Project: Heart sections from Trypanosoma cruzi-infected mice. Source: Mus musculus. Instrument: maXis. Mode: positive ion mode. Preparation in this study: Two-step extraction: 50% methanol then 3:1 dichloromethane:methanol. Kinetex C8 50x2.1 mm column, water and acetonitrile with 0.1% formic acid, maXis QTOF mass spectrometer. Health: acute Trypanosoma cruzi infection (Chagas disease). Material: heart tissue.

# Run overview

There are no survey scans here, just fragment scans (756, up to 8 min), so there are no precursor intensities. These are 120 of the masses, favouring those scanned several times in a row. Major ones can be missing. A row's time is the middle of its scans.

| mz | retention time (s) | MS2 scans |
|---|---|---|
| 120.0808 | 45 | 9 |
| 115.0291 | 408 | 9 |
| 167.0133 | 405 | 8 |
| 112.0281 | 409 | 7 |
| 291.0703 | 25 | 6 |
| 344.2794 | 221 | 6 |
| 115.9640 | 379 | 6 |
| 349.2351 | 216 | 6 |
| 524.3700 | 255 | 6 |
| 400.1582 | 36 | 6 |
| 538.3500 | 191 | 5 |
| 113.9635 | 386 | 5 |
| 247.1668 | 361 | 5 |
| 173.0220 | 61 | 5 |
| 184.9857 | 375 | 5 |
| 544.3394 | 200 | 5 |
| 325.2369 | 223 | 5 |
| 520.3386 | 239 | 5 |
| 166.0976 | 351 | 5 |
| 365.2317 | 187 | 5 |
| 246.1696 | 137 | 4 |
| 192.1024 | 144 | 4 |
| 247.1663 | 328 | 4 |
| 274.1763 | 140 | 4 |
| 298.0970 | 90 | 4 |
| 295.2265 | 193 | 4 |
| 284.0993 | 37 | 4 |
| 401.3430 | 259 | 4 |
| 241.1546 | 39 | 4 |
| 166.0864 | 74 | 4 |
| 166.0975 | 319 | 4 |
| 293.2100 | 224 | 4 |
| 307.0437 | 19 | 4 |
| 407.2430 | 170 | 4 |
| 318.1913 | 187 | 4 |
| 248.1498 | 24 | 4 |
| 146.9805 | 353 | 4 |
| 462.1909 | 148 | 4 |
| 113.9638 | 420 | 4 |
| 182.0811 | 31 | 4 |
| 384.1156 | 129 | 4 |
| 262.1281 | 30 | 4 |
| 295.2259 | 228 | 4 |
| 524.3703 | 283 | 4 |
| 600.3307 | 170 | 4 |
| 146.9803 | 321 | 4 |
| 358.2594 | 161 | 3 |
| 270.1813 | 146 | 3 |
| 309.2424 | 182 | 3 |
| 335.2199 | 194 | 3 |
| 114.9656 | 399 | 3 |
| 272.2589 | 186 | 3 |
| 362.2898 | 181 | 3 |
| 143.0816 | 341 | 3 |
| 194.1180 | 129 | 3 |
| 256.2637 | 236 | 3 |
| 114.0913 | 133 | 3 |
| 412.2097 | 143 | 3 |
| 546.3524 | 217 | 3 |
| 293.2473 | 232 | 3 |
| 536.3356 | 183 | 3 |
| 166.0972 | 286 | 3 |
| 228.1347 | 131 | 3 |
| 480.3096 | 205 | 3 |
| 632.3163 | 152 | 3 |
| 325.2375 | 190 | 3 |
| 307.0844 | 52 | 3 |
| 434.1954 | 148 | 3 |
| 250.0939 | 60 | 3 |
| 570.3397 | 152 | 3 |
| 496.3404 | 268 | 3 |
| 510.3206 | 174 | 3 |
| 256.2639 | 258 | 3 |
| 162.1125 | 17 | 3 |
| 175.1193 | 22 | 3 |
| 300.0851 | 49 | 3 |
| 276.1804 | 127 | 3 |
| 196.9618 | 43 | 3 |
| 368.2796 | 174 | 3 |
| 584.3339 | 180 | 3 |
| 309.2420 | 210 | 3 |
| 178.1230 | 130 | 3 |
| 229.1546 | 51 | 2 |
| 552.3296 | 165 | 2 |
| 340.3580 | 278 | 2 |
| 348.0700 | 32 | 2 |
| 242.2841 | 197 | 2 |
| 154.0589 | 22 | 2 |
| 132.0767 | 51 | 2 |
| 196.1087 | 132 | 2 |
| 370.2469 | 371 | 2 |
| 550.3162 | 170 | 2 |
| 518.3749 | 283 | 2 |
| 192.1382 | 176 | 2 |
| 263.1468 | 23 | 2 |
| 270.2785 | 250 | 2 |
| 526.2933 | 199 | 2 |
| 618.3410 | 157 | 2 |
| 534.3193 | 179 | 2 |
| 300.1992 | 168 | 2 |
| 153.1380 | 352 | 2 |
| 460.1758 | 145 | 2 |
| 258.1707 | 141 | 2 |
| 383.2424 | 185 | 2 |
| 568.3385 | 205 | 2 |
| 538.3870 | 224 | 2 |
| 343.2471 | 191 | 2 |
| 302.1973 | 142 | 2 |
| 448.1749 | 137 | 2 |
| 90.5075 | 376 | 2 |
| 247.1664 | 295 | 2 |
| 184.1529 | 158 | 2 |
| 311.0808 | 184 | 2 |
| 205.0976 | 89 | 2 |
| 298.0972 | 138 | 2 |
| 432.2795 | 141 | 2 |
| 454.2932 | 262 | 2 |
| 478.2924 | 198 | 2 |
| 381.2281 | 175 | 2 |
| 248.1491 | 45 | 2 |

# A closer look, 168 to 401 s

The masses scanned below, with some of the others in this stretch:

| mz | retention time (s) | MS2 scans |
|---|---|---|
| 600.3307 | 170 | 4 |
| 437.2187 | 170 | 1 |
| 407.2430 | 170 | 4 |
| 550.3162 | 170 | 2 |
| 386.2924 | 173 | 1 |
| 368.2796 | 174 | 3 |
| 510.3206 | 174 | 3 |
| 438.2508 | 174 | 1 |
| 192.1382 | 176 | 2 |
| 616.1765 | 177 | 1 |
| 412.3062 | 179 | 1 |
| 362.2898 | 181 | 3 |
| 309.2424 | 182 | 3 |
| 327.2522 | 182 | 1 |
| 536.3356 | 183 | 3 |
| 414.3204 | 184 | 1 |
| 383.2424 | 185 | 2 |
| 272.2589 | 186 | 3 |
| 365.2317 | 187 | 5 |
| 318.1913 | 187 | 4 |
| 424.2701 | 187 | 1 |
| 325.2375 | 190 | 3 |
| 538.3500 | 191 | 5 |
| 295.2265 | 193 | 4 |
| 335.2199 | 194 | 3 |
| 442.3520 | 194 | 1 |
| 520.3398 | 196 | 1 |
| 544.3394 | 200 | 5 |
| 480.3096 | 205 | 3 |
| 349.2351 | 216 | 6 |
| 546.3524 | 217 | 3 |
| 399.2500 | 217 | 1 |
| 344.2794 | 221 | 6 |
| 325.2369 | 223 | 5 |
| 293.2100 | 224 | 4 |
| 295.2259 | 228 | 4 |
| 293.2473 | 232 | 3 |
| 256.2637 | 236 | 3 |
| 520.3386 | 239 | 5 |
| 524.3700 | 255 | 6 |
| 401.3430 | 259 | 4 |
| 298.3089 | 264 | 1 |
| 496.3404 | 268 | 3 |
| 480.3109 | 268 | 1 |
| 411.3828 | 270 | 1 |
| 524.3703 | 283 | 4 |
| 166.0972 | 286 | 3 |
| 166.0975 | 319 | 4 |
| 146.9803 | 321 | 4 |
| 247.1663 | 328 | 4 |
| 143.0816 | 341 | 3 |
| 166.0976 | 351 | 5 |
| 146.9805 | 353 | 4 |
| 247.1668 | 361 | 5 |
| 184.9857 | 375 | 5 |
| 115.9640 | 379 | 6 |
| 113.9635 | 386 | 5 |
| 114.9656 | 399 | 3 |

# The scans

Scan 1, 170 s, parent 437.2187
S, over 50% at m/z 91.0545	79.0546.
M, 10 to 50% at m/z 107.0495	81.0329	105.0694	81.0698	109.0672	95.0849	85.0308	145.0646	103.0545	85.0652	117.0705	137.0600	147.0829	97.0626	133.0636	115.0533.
Best ion formula, uncertain: C23H33O8+. A better scan would help confirm this. (p = 0.84).
Peaks: m/z 79.0546 C6H7+; m/z 81.0329 C5H5O+; m/z 81.0698 C6H9+; m/z 85.0652 C5H9O+; m/z 91.0545 C7H7+; m/z 95.0849 C7H11+; m/z 103.0545 C8H7+; m/z 105.0694 C8H9+; m/z 107.0495 C7H7O+; m/z 115.0533 C9H7+; m/z 117.0705 C9H9+; m/z 133.0636 C9H9O+; m/z 137.0600 C8H9O2+; m/z 145.0646 C10H9O+

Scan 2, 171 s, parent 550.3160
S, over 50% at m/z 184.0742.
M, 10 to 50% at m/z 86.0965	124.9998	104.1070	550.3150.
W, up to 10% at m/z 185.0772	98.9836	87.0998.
The ion is C26H49NO9P+. (p = 0.93). Class: Glycerophospholipids.
Peaks: m/z 86.0965 C5H12N+; m/z 98.9836 H4O4P+; m/z 104.1070 C5H14NO+; m/z 124.9998 C2H6O4P+; m/z 550.3150 C26H49NO9P+ precursor

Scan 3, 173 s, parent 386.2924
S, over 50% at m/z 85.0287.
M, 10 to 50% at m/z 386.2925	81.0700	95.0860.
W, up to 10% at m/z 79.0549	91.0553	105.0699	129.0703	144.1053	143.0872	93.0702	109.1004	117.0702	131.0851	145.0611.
Best ion formula, uncertain: C21H40NO5+. (p = 0.75).
Peaks: m/z 79.0549 C6H7+; m/z 81.0700 C6H9+; m/z 85.0287 C4H5O2+; m/z 91.0553 C7H7+; m/z 93.0702 C7H9+; m/z 95.0860 C7H11+; m/z 105.0699 C8H9+; m/z 109.1004 C8H13+; m/z 117.0702 C9H9+; m/z 129.0703 C10H9+; m/z 131.0851 C10H11+; m/z 386.2925 C21H40NO5+ precursor

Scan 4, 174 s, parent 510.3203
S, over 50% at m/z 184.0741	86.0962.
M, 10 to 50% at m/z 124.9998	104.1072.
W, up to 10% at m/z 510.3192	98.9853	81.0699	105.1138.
A weak lead: LPC 16:1;O, C24H48NO8P, [M+H]+. (p = 0.92).
Peaks: m/z 81.0699 C6H9+; m/z 86.0962 C5H12N+; m/z 98.9853 H4O4P+; m/z 104.1072 C5H14NO+; m/z 124.9998 C2H6O4P+; m/z 510.3192 C24H49NO8P+ precursor

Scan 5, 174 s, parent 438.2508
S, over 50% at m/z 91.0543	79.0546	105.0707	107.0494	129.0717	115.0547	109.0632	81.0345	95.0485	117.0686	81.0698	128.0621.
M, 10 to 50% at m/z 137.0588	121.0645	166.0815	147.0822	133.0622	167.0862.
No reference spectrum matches. Formula candidates: C20H40NO7S+, score 0.17. Fragments with one fitting formula: 115.0547 C9H7+, 91.0543 C7H7+, 81.0698 C6H9+, 81.0345 C5H5O+, 79.0546 C6H7+. Possible markers: 91.0543 (benzyl or tropylium).

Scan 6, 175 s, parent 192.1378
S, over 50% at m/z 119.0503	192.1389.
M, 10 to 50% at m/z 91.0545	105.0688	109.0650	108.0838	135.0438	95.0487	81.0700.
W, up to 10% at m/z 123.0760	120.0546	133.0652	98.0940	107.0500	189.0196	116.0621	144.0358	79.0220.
The ion is C12H18NO+. (p = 1.00).
Peaks: m/z 81.0700 C6H9+; m/z 91.0545 C7H7+; m/z 95.0487 C6H7O+; m/z 105.0688 C8H9+; m/z 107.0500 C7H7O+; m/z 109.0650 C7H9O+; m/z 119.0503 C8H7O+; m/z 133.0652 C9H9O+; m/z 192.1389 C12H18NO+ precursor

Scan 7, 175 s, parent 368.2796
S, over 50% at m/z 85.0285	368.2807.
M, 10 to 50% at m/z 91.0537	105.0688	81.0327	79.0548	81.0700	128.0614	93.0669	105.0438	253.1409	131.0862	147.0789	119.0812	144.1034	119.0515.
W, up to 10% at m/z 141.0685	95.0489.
The ion is C21H38NO4+. (p = 0.98). Class: Fatty Acyls.
Peaks: m/z 79.0548 C6H7+; m/z 81.0327 C5H5O+; m/z 81.0700 C6H9+; m/z 85.0285 C4H5O2+; m/z 91.0537 C7H7+; m/z 95.0489 C6H7O+; m/z 105.0688 C8H9+; m/z 131.0862 C10H11+; m/z 141.0685 C11H9+; m/z 147.0789 C10H11O+; m/z 253.1409 C14H21O4+; m/z 368.2807 C21H38NO4+ precursor

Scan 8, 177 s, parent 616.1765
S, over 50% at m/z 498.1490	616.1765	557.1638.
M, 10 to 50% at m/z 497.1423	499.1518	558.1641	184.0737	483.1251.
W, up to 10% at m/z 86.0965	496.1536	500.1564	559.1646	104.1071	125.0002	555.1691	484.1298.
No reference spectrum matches. No confident formula. Fragments with one fitting formula: 104.1071 C5H14NO+, 86.0965 C5H12N+.

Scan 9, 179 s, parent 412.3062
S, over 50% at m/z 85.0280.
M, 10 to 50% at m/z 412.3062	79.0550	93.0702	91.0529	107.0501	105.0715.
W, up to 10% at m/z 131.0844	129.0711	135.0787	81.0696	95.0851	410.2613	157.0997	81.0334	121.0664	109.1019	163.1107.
[M+H]+ of CAR 16:2;O, C23H41NO5 (rule-based lipid annotation).
Peaks: m/z 79.0550 C6H7+; m/z 81.0334 C5H5O+; m/z 81.0696 C6H9+; m/z 85.0280 C4H5O2+; m/z 91.0529 C7H7+; m/z 93.0702 C7H9+; m/z 95.0851 C7H11+; m/z 107.0501 C7H7O+; m/z 109.1019 C8H13+; m/z 129.0711 C10H9+; m/z 131.0844 C10H11+; m/z 135.0787 C9H11O+; m/z 157.0997 C12H13+; m/z 163.1107 C11H15O+; m/z 412.3062 C23H42NO5+ precursor

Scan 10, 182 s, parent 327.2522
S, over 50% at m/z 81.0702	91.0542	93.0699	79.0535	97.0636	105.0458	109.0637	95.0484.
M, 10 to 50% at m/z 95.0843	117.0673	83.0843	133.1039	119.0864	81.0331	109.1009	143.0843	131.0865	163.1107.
The ion is C19H35O4+. (p = 1.00).
Peaks: m/z 79.0535 C6H7+; m/z 81.0331 C5H5O+; m/z 81.0702 C6H9+; m/z 83.0843 C6H11+; m/z 91.0542 C7H7+; m/z 93.0699 C7H9+; m/z 95.0484 C6H7O+; m/z 95.0843 C7H11+; m/z 97.0636 C6H9O+; m/z 109.0637 C7H9O+; m/z 109.1009 C8H13+; m/z 119.0864 C9H11+; m/z 131.0865 C10H11+; m/z 143.0843 C11H11+; m/z 163.1107 C11H15O+

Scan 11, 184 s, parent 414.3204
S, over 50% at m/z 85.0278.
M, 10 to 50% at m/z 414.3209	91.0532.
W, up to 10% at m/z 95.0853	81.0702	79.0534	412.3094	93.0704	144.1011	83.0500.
CAR 16:1;O, C23H43NO5, [M+H]+; acylcarnitine by its class-specific fragments. Only the carbons, unsaturation and extra oxygens of the chain are known.
Peaks: m/z 79.0534 C6H7+; m/z 81.0702 C6H9+; m/z 83.0500 C5H7O+; m/z 85.0278 C4H5O2+; m/z 91.0532 C7H7+; m/z 93.0704 C7H9+; m/z 95.0853 C7H11+; m/z 144.1011 C7H14NO2+; m/z 414.3209 C23H44NO5+ precursor

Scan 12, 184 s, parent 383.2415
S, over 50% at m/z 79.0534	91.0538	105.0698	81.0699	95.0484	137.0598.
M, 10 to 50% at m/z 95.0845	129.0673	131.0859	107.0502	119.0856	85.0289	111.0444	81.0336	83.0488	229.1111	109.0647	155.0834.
The ion is C21H35O6+. Another ion of the same compound would help confirm this. (p = 0.91).
Peaks: m/z 79.0534 C6H7+; m/z 81.0336 C5H5O+; m/z 81.0699 C6H9+; m/z 83.0488 C5H7O+; m/z 85.0289 C4H5O2+; m/z 91.0538 C7H7+; m/z 95.0484 C6H7O+; m/z 95.0845 C7H11+; m/z 105.0698 C8H9+; m/z 107.0502 C7H7O+; m/z 109.0647 C7H9O+; m/z 111.0444 C6H7O2+; m/z 119.0856 C9H11+; m/z 131.0859 C10H11+; m/z 137.0598 C8H9O2+

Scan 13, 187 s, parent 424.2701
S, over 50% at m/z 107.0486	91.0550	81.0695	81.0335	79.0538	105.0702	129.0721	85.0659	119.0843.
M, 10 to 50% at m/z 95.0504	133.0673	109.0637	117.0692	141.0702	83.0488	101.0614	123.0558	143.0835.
Best ion formula, uncertain: C23H38NO6+. (p = 0.56).
Peaks: m/z 79.0538 C6H7+; m/z 81.0335 C5H5O+; m/z 81.0695 C6H9+; m/z 83.0488 C5H7O+; m/z 85.0659 C5H9O+; m/z 91.0550 C7H7+; m/z 95.0504 C6H7O+; m/z 105.0702 C8H9+; m/z 107.0486 C7H7O+; m/z 109.0637 C7H9O+; m/z 117.0692 C9H9+; m/z 119.0843 C9H11+; m/z 141.0702 C11H9+

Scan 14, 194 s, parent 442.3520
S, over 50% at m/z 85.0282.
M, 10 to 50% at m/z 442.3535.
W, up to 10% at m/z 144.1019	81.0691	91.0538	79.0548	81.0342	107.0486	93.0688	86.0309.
Fragments are those of a acylcarnitine. Mass fits CAR 18:1;O, C25H47NO5, as [M+H]+.
Peaks: m/z 79.0548 C6H7+; m/z 81.0342 C5H5O+; m/z 81.0691 C6H9+; m/z 85.0282 C4H5O2+; m/z 91.0538 C7H7+; m/z 93.0688 C7H9+; m/z 107.0486 C7H7O+; m/z 144.1019 C7H14NO2+; m/z 442.3535 C25H48NO5+ precursor

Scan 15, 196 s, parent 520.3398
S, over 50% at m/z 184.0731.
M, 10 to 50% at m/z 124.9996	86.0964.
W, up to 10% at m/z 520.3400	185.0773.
[M+H]+ of LPC 18:2, C26H50NO7P (rule-based lipid annotation).
Peaks: m/z 86.0964 C5H12N+; m/z 124.9996 C2H6O4P+; m/z 184.0731 C5H15NO4P+; m/z 520.3400 C26H51NO7P+ precursor

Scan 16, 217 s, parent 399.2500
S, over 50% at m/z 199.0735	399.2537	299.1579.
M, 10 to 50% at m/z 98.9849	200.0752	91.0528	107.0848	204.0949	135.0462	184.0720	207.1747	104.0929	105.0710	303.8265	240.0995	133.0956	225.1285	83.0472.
[M+H]+ of C18H39O7P; best candidate, uncertain: Tri(butoxyethyl)phosphate, CCCCOCCOP(=O)(OCCOCCCC)OCCOCCCC.

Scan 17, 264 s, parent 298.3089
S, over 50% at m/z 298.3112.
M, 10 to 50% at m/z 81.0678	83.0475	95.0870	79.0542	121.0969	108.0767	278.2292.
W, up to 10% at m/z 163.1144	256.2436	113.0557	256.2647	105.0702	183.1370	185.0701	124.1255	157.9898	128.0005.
The ion is C19H40NO+. A better scan would help confirm this.

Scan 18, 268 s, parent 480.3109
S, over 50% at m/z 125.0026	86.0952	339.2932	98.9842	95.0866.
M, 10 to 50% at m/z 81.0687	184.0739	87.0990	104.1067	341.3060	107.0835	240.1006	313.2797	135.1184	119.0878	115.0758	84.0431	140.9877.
Best ion formula, uncertain: C23H47NO7P+. This spectrum alone may not be enough to confirm it. (p = 0.61).
Peaks: m/z 81.0687 C6H9+; m/z 84.0431 C4H6NO+; m/z 86.0952 C5H12N+; m/z 95.0866 C7H11+; m/z 98.9842 H4O4P+; m/z 104.1067 C5H14NO+; m/z 115.0758 C6H11O2+; m/z 341.3060 C21H41O3+

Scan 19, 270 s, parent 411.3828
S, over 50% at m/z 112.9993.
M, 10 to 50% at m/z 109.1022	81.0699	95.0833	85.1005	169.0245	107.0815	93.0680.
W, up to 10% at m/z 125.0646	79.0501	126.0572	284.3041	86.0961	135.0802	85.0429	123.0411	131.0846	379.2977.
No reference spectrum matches. No confident formula. Fragments with one fitting formula: 109.1022 C8H13+, 86.0961 C5H12N+, 85.1005 C6H13+, 81.0699 C6H9+.

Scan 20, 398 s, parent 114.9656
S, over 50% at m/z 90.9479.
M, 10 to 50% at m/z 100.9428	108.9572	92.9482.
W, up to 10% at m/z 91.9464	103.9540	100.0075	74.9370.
Reads as inorganic or metal-containing ion. (p = 0.80)

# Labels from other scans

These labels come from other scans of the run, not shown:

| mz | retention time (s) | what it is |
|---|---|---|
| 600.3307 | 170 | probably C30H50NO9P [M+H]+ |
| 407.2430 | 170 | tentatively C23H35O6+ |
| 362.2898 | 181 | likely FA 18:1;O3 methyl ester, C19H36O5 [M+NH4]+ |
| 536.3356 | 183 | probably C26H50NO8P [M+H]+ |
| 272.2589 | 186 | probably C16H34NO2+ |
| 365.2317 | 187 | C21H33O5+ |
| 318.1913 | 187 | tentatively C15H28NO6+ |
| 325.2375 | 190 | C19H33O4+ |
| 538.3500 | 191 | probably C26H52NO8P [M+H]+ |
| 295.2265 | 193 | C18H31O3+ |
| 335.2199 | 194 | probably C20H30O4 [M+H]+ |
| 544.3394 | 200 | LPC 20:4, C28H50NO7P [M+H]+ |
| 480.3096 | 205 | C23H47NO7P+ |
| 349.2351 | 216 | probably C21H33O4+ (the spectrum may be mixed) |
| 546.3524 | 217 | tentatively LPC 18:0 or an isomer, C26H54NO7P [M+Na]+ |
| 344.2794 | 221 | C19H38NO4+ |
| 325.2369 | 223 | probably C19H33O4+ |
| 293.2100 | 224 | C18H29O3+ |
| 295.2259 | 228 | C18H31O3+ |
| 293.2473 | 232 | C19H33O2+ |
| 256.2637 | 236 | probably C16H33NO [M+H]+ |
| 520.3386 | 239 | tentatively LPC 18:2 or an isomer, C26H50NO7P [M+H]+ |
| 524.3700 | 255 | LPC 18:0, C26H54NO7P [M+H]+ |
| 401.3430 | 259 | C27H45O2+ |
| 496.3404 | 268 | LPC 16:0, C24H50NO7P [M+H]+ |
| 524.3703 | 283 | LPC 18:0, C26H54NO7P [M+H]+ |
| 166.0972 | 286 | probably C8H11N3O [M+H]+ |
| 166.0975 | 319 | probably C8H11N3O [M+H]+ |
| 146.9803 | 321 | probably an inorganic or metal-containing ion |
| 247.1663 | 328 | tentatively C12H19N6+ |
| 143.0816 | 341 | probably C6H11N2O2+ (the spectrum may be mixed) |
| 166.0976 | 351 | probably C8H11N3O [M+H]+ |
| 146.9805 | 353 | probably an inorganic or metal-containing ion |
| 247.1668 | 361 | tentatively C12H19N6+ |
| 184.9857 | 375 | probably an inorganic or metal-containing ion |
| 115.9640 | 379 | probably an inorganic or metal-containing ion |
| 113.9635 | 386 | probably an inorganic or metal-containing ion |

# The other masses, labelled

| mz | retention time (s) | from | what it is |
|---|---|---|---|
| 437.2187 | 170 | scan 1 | tentatively C23H33O8+ |
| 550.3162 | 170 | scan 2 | C26H49NO9P+ |
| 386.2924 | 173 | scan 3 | tentatively C21H40NO5+ |
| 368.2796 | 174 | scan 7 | C21H38NO4+ |
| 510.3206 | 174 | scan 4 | tentatively LPC 16:1;O, C24H48NO8P [M+H]+ |
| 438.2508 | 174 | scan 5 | unknown |
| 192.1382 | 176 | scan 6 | C12H18NO+ |
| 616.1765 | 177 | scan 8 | unknown |
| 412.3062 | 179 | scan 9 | CAR 16:2;O, C23H41NO5 [M+H]+ |
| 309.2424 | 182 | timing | probably [M+H-2H2O]+ of the molecule that gives 362.2898 (likely FA 18:1;O3 methyl ester) |
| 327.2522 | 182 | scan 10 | C19H35O4+ |
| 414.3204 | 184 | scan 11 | CAR 16:1;O, C23H43NO5 [M+H]+ |
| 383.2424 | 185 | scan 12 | probably C21H35O6+ |
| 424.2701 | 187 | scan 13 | tentatively C23H38NO6+ |
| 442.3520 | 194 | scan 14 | CAR 18:1;O, C25H47NO5 [M+H]+ |
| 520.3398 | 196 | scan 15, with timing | LPC 18:2, C26H50NO7P [M+H]+, though it may just be [M+H-H2O]+ of the molecule that gives 538.3500 (C26H52NO8P) |
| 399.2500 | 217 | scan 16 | tentatively Tri(butoxyethyl)phosphate, C18H39O7P [M+H]+, usually a lab contaminant |
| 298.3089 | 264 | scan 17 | probably C19H40NO+ |
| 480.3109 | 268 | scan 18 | tentatively C23H47NO7P+ |
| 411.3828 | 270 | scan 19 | unknown |
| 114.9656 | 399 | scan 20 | probably an inorganic or metal-containing ion |

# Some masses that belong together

- At 181 s, 2 masses probably come from one molecule, likely FA 18:1;O3 methyl ester (C19H36O5): 362.2898 [M+NH4]+ and 309.2424 [M+H-2H2O]+.